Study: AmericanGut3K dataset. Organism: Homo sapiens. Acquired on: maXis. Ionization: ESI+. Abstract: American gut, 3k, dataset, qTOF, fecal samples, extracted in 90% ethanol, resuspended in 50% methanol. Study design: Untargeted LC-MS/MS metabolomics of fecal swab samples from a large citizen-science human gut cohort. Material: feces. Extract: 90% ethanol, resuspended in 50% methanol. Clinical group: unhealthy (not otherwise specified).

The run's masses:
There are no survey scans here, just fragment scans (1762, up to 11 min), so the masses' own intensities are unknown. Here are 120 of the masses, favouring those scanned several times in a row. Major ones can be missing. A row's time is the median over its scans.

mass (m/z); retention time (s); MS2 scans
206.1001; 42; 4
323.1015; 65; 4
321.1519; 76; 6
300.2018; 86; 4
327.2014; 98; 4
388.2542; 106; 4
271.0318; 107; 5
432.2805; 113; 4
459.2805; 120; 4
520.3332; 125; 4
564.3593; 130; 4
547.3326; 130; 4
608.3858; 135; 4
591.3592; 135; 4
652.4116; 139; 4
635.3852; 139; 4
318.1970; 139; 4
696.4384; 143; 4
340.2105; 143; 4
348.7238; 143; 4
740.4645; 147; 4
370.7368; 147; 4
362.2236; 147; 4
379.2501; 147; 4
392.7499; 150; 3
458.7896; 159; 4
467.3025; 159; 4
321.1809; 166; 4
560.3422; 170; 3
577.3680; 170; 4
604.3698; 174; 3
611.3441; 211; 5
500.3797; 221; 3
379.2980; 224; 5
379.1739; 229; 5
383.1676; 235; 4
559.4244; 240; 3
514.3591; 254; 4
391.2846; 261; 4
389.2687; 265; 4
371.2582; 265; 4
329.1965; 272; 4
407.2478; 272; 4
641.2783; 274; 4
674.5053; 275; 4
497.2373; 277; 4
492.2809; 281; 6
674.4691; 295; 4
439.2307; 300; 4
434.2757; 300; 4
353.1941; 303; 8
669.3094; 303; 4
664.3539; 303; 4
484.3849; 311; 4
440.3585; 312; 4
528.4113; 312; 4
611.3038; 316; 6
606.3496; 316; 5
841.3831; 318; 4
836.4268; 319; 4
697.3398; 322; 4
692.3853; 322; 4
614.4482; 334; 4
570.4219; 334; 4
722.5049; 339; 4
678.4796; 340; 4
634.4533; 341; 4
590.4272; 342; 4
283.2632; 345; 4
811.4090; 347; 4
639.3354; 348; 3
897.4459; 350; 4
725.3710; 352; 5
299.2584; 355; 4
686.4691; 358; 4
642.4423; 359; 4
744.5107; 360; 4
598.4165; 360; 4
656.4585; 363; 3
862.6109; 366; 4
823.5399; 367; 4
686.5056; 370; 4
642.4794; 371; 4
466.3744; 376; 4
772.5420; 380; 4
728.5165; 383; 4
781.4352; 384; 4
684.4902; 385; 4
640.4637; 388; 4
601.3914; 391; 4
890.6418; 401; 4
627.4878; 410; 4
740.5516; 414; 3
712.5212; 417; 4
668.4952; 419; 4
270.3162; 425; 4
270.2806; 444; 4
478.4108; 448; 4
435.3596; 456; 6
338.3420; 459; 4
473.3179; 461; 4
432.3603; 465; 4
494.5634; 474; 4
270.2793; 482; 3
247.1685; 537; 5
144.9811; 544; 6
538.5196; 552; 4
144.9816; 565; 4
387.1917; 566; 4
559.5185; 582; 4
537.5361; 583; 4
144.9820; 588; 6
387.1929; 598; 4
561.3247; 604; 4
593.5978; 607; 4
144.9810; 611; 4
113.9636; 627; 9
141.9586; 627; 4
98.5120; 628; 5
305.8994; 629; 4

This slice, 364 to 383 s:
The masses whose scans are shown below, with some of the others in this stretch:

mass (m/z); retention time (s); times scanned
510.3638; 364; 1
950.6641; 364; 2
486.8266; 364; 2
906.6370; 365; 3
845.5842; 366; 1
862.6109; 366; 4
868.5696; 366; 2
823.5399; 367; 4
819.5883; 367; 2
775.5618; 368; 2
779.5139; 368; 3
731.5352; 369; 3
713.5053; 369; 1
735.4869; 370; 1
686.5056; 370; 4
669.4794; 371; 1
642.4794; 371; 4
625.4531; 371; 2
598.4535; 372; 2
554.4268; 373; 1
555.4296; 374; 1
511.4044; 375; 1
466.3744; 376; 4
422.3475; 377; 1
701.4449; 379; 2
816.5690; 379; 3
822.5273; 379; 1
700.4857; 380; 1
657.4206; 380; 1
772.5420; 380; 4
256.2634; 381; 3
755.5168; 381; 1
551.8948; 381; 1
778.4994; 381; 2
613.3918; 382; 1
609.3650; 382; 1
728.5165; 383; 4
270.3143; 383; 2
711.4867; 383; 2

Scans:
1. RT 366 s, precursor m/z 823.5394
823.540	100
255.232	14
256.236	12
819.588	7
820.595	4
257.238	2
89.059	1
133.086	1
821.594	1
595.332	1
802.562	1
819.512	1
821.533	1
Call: Fragments with one fitting formula: 89.059 C4H9O2+.

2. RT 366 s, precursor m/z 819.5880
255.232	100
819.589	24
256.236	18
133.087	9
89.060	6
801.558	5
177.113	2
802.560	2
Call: Fragments with one fitting formula: 89.060 C4H9O2+.

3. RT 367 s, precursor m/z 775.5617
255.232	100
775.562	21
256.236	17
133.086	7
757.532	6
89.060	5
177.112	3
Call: Fragments with one fitting formula: 89.060 C4H9O2+.

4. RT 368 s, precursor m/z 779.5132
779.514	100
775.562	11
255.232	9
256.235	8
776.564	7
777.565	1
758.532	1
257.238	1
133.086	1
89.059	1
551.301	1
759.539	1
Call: Fragments with one fitting formula: 89.059 C4H9O2+.

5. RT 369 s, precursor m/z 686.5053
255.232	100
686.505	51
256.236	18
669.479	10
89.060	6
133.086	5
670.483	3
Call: Tentatively CCCCCCCCCCCCCC(=O)OCCOCCOCCOCCOCCOCCOCCOCCOCCOCCO or a related isomer (C34H68O12, [M+NH4]+). Estimated probability 0.62. Likely class: Fatty Acyls.
Peak formulas, by exact mass: 89.060 C4H9O2+; 255.232 C16H31O2+; 669.479 C34H69O12+ loss of NH3; 686.505 C34H72NO12+ precursor

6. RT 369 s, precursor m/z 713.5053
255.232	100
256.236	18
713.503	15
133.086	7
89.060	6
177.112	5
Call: Likely CCCCCCCCCCCCCC(=O)OCCOCCOCCOCCOCCOCCOCCOCCOCCOCCOCCO or a close isomer (C36H72O13, [M+H]+). Estimated probability 0.72.
Peak formulas, by exact mass: 89.060 C4H9O2+; 255.232 C16H31O2+; 713.503 C36H73O13+ precursor

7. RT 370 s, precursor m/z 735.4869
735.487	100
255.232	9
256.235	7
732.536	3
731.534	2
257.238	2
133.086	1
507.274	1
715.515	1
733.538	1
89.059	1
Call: Comes out with scan 6, and the two masses fit one molecule, C36H72O13, as [M+H]+ there and [M+Na]+ here. The ion is then C36H72NaO13+.

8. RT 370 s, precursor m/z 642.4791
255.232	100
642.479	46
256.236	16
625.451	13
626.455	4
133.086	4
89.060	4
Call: Likely CCCCCCCCCCCCCC(=O)OCCOCCOCCOCCOCCOCCOCCOCCOCCO or a close isomer (C32H64O11, [M+NH4]+). Estimated probability 0.73. Likely class: Fatty Acyls.
Peak formulas, by exact mass: 255.232 C16H31O2+; 625.451 C32H65O11+ loss of NH3; 642.479 C32H68NO11+ precursor

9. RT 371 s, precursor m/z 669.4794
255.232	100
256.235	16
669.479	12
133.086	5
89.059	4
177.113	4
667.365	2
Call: Appears at about the same time as scan 5, and the two masses fit one molecule, C34H68O12, as [M+NH4]+ there and [M+H]+ here. The ion is then C34H69O12+.
Peak formulas, by exact mass: 89.059 C4H9O2+; 255.232 C16H31O2+; 669.479 C34H69O12+ precursor

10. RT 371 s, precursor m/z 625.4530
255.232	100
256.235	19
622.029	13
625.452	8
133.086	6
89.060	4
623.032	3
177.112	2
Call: Appears at about the same time as scan 8, and the two masses fit one molecule, C32H64O11, as [M+NH4]+ there and [M+H]+ here. Likely CCCCCCCCCCCCCC(=O)OCCOCCOCCOCCOCCOCCOCCOCCOCCO or a close isomer (C32H64O11, [M+H]+). Estimated probability 0.71.
Peak formulas, by exact mass: 89.060 C4H9O2+; 255.232 C16H31O2+; 625.452 C32H65O11+ precursor

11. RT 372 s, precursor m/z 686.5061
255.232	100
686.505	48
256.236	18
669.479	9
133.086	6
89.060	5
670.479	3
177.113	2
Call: Tentatively CCCCCCCCCCCCCC(=O)OCCOCCOCCOCCOCCOCCOCCOCCOCCOCCO or a related isomer (C34H68O12, [M+NH4]+). Estimated probability 0.62. Likely class: Fatty Acyls.
Peak formulas, by exact mass: 89.060 C4H9O2+; 255.232 C16H31O2+; 669.479 C34H69O12+ loss of NH3; 686.505 C34H72NO12+ precursor

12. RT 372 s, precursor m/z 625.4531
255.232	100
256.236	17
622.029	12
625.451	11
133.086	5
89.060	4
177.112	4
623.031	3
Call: Elutes with scan 8, and the two masses fit one molecule, C32H64O11, as [M+NH4]+ there and [M+H]+ here. Likely CCCCCCCCCCCCCC(=O)OCCOCCOCCOCCOCCOCCOCCOCCOCCO or a close isomer (C32H64O11, [M+H]+). Estimated probability 0.71.
Peak formulas, by exact mass: 255.232 C16H31O2+; 625.451 C32H65O11+ precursor

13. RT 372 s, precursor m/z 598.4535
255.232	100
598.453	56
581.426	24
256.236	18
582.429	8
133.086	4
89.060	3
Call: Likely CCCCCCCCCCCCCC(=O)OCCOCCOCCOCCOCCOCCOCCOCCO or a close isomer (C30H60O10, [M+NH4]+). Estimated probability 0.73. Likely class: Fatty Acyls.
Peak formulas, by exact mass: 255.232 C16H31O2+; 581.426 C30H61O10+ loss of NH3; 598.453 C30H64NO10+ precursor

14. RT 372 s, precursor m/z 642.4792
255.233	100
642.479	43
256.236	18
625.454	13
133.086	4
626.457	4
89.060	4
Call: Likely CCCCCCCCCCCCCC(=O)OCCOCCOCCOCCOCCOCCOCCOCCOCCO or a close isomer (C32H64O11, [M+NH4]+). Estimated probability 0.73. Likely class: Fatty Acyls.
Peak formulas, by exact mass: 255.233 C16H31O2+; 625.454 C32H65O11+ loss of NH3; 642.479 C32H68NO11+ precursor

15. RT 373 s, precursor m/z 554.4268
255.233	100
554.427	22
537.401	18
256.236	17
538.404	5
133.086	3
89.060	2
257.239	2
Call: Likely CCCCCCCCCCCCCC(=O)OCCOCCOCCOCCOCCOCCOCCO or a close isomer (C28H56O9, [M+NH4]+). Estimated probability 0.74. Likely class: Fatty Acyls.
Peak formulas, by exact mass: 255.233 C16H31O2+; 537.401 C28H57O9+ loss of NH3; 554.427 C28H60NO9+ precursor

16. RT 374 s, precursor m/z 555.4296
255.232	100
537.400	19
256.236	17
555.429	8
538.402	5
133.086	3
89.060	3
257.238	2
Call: Tentatively CCCCCCCCCCCCCC(=O)OCCOCCOCCOCCOCCOCCOCCO or a related isomer (C28H56O9, [M+NH4]+). Estimated probability 0.68. Likely class: Fatty Acyls. The selected precursor is its M+1 isotope peak.

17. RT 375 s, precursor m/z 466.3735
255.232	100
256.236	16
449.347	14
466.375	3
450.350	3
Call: Tentatively CCCCCCCCCCCCCC(=O)OCCOCCOCCOCCOCCO or a related isomer (C24H48O7, [M+NH4]+). Estimated probability 0.67. Likely class: Fatty Acyls.
Peak formulas, by exact mass: 255.232 C16H31O2+; 449.347 C24H49O7+ loss of NH3; 466.375 C24H52NO7+ precursor

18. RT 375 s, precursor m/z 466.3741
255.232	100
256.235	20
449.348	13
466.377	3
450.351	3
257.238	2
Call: Tentatively CCCCCCCCCCCCCC(=O)OCCOCCOCCOCCOCCO or a related isomer (C24H48O7, [M+NH4]+). Estimated probability 0.67. Likely class: Fatty Acyls.
Peak formulas, by exact mass: 255.232 C16H31O2+; 449.348 C24H49O7+ loss of NH3; 466.377 C24H52NO7+ precursor

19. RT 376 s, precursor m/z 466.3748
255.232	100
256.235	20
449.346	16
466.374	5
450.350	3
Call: Tentatively CCCCCCCCCCCCCC(=O)OCCOCCOCCOCCOCCO or a related isomer (C24H48O7, [M+NH4]+). Estimated probability 0.67. Likely class: Fatty Acyls.
Peak formulas, by exact mass: 255.232 C16H31O2+; 449.346 C24H49O7+ loss of NH3; 466.374 C24H52NO7+ precursor

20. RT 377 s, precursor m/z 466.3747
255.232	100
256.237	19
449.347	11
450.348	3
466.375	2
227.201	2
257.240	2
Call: Tentatively CCCCCCCCCCCCCC(=O)OCCOCCOCCOCCOCCO or a related isomer (C24H48O7, [M+NH4]+). Estimated probability 0.67. Likely class: Fatty Acyls.
Peak formulas, by exact mass: 255.232 C16H31O2+; 449.347 C24H49O7+ loss of NH3; 466.375 C24H52NO7+ precursor

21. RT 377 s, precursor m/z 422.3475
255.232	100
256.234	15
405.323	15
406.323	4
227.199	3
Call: Ion formula C22H48NO6+; adduct and structure open. Some main peaks are unassigned, so the spectrum may be mixed.

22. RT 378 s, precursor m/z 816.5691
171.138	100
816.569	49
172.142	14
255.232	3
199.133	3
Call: Best ion formula, uncertain: C40H82NO15+. Estimated probability 0.54.
Peak formulas, by exact mass: 171.138 C10H19O2+; 816.569 C40H82NO15+ precursor

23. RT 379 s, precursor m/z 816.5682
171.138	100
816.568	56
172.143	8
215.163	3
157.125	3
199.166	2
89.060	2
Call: Best ion formula, uncertain: C40H82NO15+. This ion alone may not settle the call. Estimated probability 0.67.
Peak formulas, by exact mass: 171.138 C10H19O2+; 816.568 C40H82NO15+ precursor

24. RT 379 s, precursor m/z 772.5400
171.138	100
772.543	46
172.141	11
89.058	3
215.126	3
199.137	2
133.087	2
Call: Likely CCCCCCCC(=O)OCCOCCOCCOCCOCCOCCOCCOCCOCCOCCOCCOC(=O)CCCCCCC (C38H74O14, [M+NH4]+). Estimated probability 0.72. Likely class: Glycerolipids.
Possible structures for C38H74O14 [M+NH4]+ (probability): CCCCCCCC(=O)OCCOCCOCCOCCOCCOCCOCCOCCOCCOCCOCCOC(=O)CCCCCCC, p=0.72; CCCCCCCC(=O)OCCOCCOCCOCCOCCOCCOCCOCCOCCOCCOCCOC(=O)C(CC)CCCC, p=0.06; CCCCC(CC)C(=O)OCCOCCOCCOCCOCCOCCOCCOCCOCCOCCOCCOC(=O)C(CC)CCCC, p=0.04; something else, p=0.18
Peak formulas, by exact mass: 171.138 C10H19O2+ (piece *CCOC(=O)CCCCCCC); 772.543 C38H78NO14+ precursor

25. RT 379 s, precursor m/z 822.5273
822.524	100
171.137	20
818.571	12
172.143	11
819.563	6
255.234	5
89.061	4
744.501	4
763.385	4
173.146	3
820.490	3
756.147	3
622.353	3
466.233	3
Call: Fragments with one fitting formula: 172.143 C8H18N3O+.

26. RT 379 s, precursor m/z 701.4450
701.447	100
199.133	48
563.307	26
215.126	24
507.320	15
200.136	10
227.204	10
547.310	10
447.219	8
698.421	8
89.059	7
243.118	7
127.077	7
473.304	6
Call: Fragments with one fitting formula: 89.059 C4H9O2+.

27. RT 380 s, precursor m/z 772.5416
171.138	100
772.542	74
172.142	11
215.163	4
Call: Likely CCCCCCCC(=O)OCCOCCOCCOCCOCCOCCOCCOCCOCCOCCOCCOC(=O)CCCCCCC (C38H74O14, [M+NH4]+). Estimated probability 0.72. Likely class: Glycerolipids.
Possible structures for C38H74O14 [M+NH4]+ (probability): CCCCCCCC(=O)OCCOCCOCCOCCOCCOCCOCCOCCOCCOCCOCCOC(=O)CCCCCCC, p=0.72; CCCCCCCC(=O)OCCOCCOCCOCCOCCOCCOCCOCCOCCOCCOCCOC(=O)C(CC)CCCC, p=0.06; CCCCC(CC)C(=O)OCCOCCOCCOCCOCCOCCOCCOCCOCCOCCOCCOC(=O)C(CC)CCCC, p=0.04; something else, p=0.18
Peak formulas, by exact mass: 171.138 C10H19O2+ (piece *CCOC(=O)CCCCCCC); 215.163 C12H23O3+ (piece *CCOCCOC(=O)CCCCCCC); 772.542 C38H78NO14+ precursor

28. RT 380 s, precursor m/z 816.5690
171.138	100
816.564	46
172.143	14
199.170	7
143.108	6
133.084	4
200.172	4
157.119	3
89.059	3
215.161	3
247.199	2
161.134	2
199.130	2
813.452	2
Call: Best ion formula, uncertain: C40H82NO15+. This spectrum alone may not be enough to confirm it. Estimated probability 0.54.
Possible structures for C40H78O15 [M+NH4]+ (probability): CCCCCCCCCCCCCCCC(=O)OCCOCCOCCOCCOCCOCCOCCOCCOCCOCCOCCOCC(=O)O, p=0.22; something else, p=0.78
Peak formulas, by exact mass: 171.138 C10H19O2+; 199.170 C12H23O2+; 816.564 C40H82NO15+ precursor

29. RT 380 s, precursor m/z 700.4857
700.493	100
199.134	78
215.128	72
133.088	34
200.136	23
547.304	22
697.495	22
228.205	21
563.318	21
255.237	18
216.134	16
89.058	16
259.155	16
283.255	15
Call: Unknown.

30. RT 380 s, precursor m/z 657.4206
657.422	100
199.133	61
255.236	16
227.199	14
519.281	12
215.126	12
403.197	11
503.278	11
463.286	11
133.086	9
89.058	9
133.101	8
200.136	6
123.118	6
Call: Fragments with one fitting formula: 123.118 C9H15+.

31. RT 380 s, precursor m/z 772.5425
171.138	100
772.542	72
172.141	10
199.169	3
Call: Likely CCCCCCCC(=O)OCCOCCOCCOCCOCCOCCOCCOCCOCCOCCOCCOC(=O)CCCCCCC (C38H74O14, [M+NH4]+). Estimated probability 0.72. Likely class: Glycerolipids.
Possible structures for C38H74O14 [M+NH4]+ (probability): CCCCCCCC(=O)OCCOCCOCCOCCOCCOCCOCCOCCOCCOCCOCCOC(=O)CCCCCCC, p=0.72; CCCCCCCC(=O)OCCOCCOCCOCCOCCOCCOCCOCCOCCOCCOCCOC(=O)C(CC)CCCC, p=0.06; CCCCC(CC)C(=O)OCCOCCOCCOCCOCCOCCOCCOCCOCCOCCOCCOC(=O)C(CC)CCCC, p=0.04; something else, p=0.18
Peak formulas, by exact mass: 171.138 C10H19O2+ (piece *CCOC(=O)CCCCCCC); 772.542 C38H78NO14+ precursor

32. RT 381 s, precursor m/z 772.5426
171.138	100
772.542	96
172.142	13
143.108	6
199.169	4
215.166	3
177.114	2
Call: Likely CCCCCCCC(=O)OCCOCCOCCOCCOCCOCCOCCOCCOCCOCCOCCOC(=O)CCCCCCC (C38H74O14, [M+NH4]+). Estimated probability 0.72. Likely class: Glycerolipids.
Possible structures for C38H74O14 [M+NH4]+ (probability): CCCCCCCC(=O)OCCOCCOCCOCCOCCOCCOCCOCCOCCOCCOCCOC(=O)CCCCCCC, p=0.72; CCCCCCCC(=O)OCCOCCOCCOCCOCCOCCOCCOCCOCCOCCOCCOC(=O)C(CC)CCCC, p=0.06; CCCCC(CC)C(=O)OCCOCCOCCOCCOCCOCCOCCOCCOCCOCCOCCOC(=O)C(CC)CCCC, p=0.04; something else, p=0.18
Peak formulas, by exact mass: 171.138 C10H19O2+ (piece *CCOC(=O)CCCCCCC); 199.169 C12H23O2+; 772.542 C38H78NO14+ precursor

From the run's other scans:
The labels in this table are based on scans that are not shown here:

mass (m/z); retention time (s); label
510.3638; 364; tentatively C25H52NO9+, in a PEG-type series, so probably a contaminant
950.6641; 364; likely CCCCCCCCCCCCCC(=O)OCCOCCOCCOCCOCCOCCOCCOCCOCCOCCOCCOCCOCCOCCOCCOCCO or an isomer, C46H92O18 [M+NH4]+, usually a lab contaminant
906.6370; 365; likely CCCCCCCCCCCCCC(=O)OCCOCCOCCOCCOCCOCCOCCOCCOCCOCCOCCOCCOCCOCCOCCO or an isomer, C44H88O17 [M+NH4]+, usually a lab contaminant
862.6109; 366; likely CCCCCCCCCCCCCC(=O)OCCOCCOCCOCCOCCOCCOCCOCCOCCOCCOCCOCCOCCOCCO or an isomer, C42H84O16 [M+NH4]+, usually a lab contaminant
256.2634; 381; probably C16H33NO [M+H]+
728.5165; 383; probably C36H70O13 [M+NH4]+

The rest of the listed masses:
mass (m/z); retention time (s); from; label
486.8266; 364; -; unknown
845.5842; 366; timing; probably [M+H]+ of the molecule that gives 862.6109 (C42H84O16), usually a lab contaminant
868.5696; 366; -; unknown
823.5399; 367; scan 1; unknown
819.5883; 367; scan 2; unknown
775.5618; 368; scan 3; unknown
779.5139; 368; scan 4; unknown
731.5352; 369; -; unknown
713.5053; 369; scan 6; likely CCCCCCCCCCCCCC(=O)OCCOCCOCCOCCOCCOCCOCCOCCOCCOCCOCCO or an isomer, C36H72O13 [M+H]+, usually a lab contaminant
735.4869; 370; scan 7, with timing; probably [M+Na]+ of the molecule that gives 713.5053 (C36H72O13), usually a lab contaminant
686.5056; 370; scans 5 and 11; tentatively CCCCCCCCCCCCCC(=O)OCCOCCOCCOCCOCCOCCOCCOCCOCCOCCO or an isomer, C34H68O12 [M+NH4]+, usually a lab contaminant
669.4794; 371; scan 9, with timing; probably [M+H]+ of the molecule that gives 686.5056 (C34H68O12), usually a lab contaminant
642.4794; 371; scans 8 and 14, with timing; probably [M+NH4]+ of the molecule that gives 625.4531 (C32H64O11), usually a lab contaminant
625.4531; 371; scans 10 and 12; likely CCCCCCCCCCCCCC(=O)OCCOCCOCCOCCOCCOCCOCCOCCOCCO or an isomer, C32H64O11 [M+H]+, usually a lab contaminant
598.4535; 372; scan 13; likely CCCCCCCCCCCCCC(=O)OCCOCCOCCOCCOCCOCCOCCOCCO or an isomer, C30H60O10 [M+NH4]+, usually a lab contaminant
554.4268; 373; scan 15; likely CCCCCCCCCCCCCC(=O)OCCOCCOCCOCCOCCOCCOCCO or an isomer, C28H56O9 [M+NH4]+, usually a lab contaminant
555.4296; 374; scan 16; perhaps an isotope peak of C28H60NO9+
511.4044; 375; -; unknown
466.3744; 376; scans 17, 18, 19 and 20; tentatively CCCCCCCCCCCCCC(=O)OCCOCCOCCOCCOCCO or an isomer, C24H48O7 [M+NH4]+, usually a lab contaminant
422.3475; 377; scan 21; probably C22H48NO6+ (the spectrum may be mixed)
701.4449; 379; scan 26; unknown
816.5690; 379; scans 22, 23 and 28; tentatively C40H82NO15+
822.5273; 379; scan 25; unknown
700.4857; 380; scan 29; unknown
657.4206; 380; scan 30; unknown
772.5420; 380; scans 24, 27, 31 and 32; likely CCCCCCCC(=O)OCCOCCOCCOCCOCCOCCOCCOCCOCCOCCOCCOC(=O)CCCCCCC, C38H74O14 [M+NH4]+, usually a lab contaminant
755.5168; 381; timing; probably [M+H]+ of the molecule that gives 772.5420 (C38H74O14), usually a lab contaminant
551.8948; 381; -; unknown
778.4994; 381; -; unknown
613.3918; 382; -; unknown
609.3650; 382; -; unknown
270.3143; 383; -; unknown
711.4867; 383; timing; probably [M+H]+ of the molecule that gives 728.5165 (C36H70O13)

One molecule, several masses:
- At 366 s, 2 masses probably come from one molecule, likely CCCCCCCCCCCCCC(=O)OCCOCCOCCOCCOCCOCCOCCOCCOCCOCCOCCOCCOCCOCCO or an isomer (C42H84O16), usually a lab contaminant: 862.6109 [M+NH4]+ and 845.5842 [M+H]+.
- At 369 s, 2 masses probably come from one molecule, likely CCCCCCCCCCCCCC(=O)OCCOCCOCCOCCOCCOCCOCCOCCOCCOCCOCCO or an isomer (C36H72O13), usually a lab contaminant: 713.5053 [M+H]+ and 735.4869 [M+Na]+.
- At 370 s, 2 masses probably come from one molecule, tentatively CCCCCCCCCCCCCC(=O)OCCOCCOCCOCCOCCOCCOCCOCCOCCOCCO or an isomer (C34H68O12), usually a lab contaminant: 686.5056 [M+NH4]+ and 669.4794 [M+H]+.
- At 371 s, 2 masses probably come from one molecule, likely CCCCCCCCCCCCCC(=O)OCCOCCOCCOCCOCCOCCOCCOCCOCCO or an isomer (C32H64O11), usually a lab contaminant: 625.4531 [M+H]+ and 642.4794 [M+NH4]+.
- At 380 s, 2 masses probably come from one molecule, likely CCCCCCCC(=O)OCCOCCOCCOCCOCCOCCOCCOCCOCCOCCOCCOC(=O)CCCCCCC (C38H74O14), usually a lab contaminant: 772.5420 [M+NH4]+ and 755.5168 [M+H]+.
- At 383 s, 2 masses probably come from one molecule, C36H70O13: 728.5165 [M+NH4]+ and 711.4867 [M+H]+.